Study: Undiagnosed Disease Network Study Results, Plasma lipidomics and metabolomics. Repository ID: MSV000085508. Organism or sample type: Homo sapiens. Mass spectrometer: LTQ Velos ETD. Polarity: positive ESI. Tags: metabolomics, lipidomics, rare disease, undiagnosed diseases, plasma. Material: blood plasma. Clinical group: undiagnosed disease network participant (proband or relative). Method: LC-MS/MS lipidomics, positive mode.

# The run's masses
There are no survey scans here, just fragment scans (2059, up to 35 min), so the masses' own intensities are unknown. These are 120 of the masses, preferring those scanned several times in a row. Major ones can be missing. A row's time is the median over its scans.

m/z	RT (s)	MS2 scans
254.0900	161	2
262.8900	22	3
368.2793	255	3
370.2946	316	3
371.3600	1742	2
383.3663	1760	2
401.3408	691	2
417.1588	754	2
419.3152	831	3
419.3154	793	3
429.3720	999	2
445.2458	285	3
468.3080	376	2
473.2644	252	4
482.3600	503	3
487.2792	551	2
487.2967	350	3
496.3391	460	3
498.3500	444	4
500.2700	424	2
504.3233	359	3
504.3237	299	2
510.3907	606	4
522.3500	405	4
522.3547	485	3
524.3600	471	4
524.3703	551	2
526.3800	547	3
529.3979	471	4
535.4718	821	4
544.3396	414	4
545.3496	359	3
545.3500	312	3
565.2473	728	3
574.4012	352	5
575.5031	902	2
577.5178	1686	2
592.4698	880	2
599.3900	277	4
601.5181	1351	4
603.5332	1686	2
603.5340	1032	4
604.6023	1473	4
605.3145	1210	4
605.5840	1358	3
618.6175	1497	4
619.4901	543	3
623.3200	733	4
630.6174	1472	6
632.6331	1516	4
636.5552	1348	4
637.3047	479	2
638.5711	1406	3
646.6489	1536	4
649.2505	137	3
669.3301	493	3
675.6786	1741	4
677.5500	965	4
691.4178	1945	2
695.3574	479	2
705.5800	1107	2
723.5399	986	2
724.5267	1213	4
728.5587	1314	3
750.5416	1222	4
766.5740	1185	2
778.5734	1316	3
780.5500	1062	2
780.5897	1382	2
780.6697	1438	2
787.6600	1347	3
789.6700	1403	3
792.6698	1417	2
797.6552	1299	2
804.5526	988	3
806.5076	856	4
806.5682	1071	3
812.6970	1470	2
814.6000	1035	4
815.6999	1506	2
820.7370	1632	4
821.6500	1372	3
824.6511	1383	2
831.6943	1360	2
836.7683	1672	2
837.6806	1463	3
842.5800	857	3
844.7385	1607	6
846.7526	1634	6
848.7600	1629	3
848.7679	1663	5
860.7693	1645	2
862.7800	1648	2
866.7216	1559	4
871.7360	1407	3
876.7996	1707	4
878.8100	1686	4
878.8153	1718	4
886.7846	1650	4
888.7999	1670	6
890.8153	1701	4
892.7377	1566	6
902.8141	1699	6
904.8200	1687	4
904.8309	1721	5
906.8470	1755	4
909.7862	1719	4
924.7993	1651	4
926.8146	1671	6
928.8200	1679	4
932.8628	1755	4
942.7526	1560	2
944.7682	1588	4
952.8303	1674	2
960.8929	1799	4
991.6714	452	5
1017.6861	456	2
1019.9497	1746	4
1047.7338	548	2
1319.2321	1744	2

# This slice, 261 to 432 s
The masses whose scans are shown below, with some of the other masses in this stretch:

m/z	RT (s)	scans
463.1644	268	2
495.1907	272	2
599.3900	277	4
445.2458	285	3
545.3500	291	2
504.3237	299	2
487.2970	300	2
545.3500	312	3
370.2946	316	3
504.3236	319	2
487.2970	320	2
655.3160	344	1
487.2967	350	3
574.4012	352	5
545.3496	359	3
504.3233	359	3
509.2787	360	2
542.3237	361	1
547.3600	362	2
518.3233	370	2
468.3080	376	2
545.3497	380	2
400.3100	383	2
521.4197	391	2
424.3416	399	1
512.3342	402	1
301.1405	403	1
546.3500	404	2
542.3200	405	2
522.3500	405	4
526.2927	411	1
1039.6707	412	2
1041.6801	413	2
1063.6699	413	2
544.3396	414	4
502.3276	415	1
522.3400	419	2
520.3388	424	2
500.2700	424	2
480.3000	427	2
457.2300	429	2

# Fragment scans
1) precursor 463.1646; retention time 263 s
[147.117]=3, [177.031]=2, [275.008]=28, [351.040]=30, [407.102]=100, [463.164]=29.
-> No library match. Candidate ion formulas, none certain: C20H33O8P2+ 0.16. Mass differences fit C4H8 to 407.102.

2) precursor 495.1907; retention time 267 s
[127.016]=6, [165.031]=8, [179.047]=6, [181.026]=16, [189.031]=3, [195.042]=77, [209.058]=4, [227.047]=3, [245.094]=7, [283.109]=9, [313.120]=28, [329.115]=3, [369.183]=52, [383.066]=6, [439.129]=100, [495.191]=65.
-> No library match. Candidate ion formulas, none certain: C21H37O9P2+ 0.78. If right, neutral C21H36O9P2, [M+H]+. Mass differences fit C4H8 to 439.129.

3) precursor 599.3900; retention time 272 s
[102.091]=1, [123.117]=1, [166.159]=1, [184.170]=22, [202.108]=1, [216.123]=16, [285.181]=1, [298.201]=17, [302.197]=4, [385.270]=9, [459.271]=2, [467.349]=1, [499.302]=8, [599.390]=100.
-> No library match. Candidate ion formulas, none certain: C31H55N2O9+ 0.67. Fragments with one fitting formula: 123.117 C9H15+.

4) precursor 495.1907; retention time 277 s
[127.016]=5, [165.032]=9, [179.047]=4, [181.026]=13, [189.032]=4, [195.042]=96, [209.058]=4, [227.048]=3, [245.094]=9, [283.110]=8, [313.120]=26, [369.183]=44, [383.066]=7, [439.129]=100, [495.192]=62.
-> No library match. Candidate ion formulas, none certain: C21H37O9P2+ 0.82. If right, neutral C21H36O9P2, [M+H]+. Mass differences fit C4H8 to 439.129.

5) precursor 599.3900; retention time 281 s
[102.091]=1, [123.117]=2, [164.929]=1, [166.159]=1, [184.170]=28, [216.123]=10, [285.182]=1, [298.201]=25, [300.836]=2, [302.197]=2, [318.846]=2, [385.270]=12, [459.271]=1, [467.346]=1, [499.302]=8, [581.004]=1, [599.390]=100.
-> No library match. Candidate ion formulas, none certain: C31H55N2O9+ 0.57. Fragments with one fitting formula: 123.117 C9H15+.

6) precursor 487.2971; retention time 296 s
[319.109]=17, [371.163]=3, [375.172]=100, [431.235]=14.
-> Tentatively CC(C)(C)c1cc2c(c(C(C)(C)C)c1)OP(=O)(O)Oc1c(cc(C(C)(C)C)cc1C(C)(C)C)C2 (C29H43O4P, [M+H]+). Likely class: Organic phosphoric acids and derivatives.
Chance of each structure for C29H43O4P [M+H]+:
CC(C)(C)c1cc2c(c(C(C)(C)C)c1)OP(=O)(O)Oc1c(cc(C(C)(C)C)cc1C(C)(C)C)C2 (52%)
other (48%)

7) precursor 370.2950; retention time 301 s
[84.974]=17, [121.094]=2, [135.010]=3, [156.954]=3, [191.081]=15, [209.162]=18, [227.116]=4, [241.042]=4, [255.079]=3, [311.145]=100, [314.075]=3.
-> Ion formula probably C21H40NO4+. A better scan would help confirm this. Much of the strong signal is not assigned to this ion.

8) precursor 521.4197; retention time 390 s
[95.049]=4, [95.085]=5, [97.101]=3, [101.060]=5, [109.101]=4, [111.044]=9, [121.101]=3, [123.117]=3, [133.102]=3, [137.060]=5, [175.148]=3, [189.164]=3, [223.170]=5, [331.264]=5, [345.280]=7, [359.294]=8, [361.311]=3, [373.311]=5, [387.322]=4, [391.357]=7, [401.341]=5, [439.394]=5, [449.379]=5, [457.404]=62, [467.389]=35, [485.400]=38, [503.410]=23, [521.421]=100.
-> Ion formula probably C32H57O5+.

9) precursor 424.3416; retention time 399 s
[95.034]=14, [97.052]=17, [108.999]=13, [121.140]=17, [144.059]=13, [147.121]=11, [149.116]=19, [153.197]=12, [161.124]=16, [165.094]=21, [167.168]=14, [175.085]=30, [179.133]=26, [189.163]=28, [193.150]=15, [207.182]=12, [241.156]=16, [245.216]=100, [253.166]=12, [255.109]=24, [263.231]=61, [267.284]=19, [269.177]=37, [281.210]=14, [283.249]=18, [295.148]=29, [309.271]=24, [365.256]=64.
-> Ion formula probably C25H46NO4+. A better scan would help confirm this.

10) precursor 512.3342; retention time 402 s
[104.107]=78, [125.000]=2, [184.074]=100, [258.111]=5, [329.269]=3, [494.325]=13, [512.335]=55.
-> Tentatively the lipid LPC 16:0;O (C24H50NO8P, [M+H]+).

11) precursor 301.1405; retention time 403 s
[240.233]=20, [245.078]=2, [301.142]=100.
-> Composition C16H22NaO4+; not identified further. This ion alone may not settle the call.

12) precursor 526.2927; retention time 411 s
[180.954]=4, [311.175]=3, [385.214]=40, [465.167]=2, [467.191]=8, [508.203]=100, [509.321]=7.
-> Composition C27H45NO7P+; not identified further. A better scan would help confirm this. Much of the strong signal is not assigned to this ion.

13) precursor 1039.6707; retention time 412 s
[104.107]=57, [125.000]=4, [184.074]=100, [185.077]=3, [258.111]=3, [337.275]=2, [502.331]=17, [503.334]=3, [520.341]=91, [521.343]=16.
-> Ion formula probably C52H101N2O14P2+. Likely class: Glycerophospholipids.

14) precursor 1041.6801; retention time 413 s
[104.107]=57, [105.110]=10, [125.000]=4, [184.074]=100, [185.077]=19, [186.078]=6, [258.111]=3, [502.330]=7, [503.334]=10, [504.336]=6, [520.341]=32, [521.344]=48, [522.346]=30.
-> Ion formula probably C52H101N2O14P2+. What was isolated is the M+2 isotope of that ion.

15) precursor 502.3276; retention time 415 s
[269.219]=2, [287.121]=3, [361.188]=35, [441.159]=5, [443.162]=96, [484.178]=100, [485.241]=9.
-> Ion formula probably C26H49NO6P+. A better scan would help confirm this. Much of the strong signal is not assigned to this ion.

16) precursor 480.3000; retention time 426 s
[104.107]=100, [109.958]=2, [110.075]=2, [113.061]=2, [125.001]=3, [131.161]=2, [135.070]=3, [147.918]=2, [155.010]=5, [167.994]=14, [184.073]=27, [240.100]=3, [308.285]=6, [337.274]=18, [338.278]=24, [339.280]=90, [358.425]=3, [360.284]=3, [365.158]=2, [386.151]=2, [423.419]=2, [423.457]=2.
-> Ion formula probably C23H45NO7P+. What was isolated is the M+2 isotope of that ion.

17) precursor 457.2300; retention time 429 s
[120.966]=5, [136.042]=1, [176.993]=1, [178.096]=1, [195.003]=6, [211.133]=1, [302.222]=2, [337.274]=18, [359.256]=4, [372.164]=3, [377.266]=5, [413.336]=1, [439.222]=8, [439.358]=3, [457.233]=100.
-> Composition C21H39NaO7P+; not identified further.

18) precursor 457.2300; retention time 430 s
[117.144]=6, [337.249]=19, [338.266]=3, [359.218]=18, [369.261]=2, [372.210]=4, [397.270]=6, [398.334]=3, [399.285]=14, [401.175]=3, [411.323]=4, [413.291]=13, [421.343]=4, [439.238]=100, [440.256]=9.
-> Composition C21H39NaO7P+; not identified further. A better scan would help confirm this. Much of the strong signal is not assigned to this ion.

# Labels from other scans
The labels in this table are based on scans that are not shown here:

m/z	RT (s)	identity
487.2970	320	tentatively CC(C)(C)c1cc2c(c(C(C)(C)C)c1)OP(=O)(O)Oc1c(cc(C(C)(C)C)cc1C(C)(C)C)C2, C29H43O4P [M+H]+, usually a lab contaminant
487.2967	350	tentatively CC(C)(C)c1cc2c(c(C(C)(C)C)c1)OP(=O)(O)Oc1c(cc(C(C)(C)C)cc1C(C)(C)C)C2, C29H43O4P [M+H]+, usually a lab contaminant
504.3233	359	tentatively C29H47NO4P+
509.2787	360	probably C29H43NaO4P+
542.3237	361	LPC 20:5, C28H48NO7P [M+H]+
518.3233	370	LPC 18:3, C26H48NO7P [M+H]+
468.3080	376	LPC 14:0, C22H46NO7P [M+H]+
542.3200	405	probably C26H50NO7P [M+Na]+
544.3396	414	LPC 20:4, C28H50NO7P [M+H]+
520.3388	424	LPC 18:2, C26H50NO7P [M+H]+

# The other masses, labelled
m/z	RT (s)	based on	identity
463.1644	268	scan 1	unlabelled
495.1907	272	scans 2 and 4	unlabelled
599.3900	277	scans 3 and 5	unlabelled
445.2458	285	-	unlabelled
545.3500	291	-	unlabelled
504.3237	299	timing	probably [M+NH4]+ of the molecule that gives 487.2970 (C29H43O4P), usually a lab contaminant
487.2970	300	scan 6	tentatively CC(C)(C)c1cc2c(c(C(C)(C)C)c1)OP(=O)(O)Oc1c(cc(C(C)(C)C)cc1C(C)(C)C)C2, C29H43O4P [M+H]+, usually a lab contaminant
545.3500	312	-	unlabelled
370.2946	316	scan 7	tentatively C21H40NO4+ (the spectrum may be mixed)
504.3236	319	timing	probably [M+NH4]+ of the molecule that gives 487.2970 (C29H43O4P), usually a lab contaminant
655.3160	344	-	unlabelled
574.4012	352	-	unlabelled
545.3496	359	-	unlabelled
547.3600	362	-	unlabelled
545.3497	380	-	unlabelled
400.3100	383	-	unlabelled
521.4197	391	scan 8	tentatively C32H57O5+
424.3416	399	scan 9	tentatively C25H46NO4+
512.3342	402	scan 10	tentatively LPC 16:0;O, C24H50NO8P [M+H]+
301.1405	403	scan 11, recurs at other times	probably C16H22NaO4+ (perhaps background, or a peak's tail)
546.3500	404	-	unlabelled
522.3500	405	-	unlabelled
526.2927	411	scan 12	probably C27H45NO7P+ (the spectrum may be mixed)
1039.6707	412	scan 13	tentatively C52H101N2O14P2+
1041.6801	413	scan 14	perhaps an isotope peak of C52H101N2O14P2+
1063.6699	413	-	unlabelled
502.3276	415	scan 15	tentatively C26H49NO6P+ (the spectrum may be mixed)
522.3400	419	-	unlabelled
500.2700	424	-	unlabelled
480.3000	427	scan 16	perhaps an isotope peak of C23H45NO7P+
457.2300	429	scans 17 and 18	probably C21H39NaO7P+

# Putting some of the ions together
- At 300 s, 2 masses probably come from one molecule, tentatively CC(C)(C)c1cc2c(c(C(C)(C)C)c1)OP(=O)(O)Oc1c(cc(C(C)(C)C)cc1C(C)(C)C)C2 (C29H43O4P), usually a lab contaminant: 487.2970 [M+H]+ and 504.3237 [M+NH4]+.
- At 320 s, 2 masses probably come from one molecule, tentatively CC(C)(C)c1cc2c(c(C(C)(C)C)c1)OP(=O)(O)Oc1c(cc(C(C)(C)C)cc1C(C)(C)C)C2 (C29H43O4P), usually a lab contaminant: 487.2970 [M+H]+ and 504.3236 [M+NH4]+.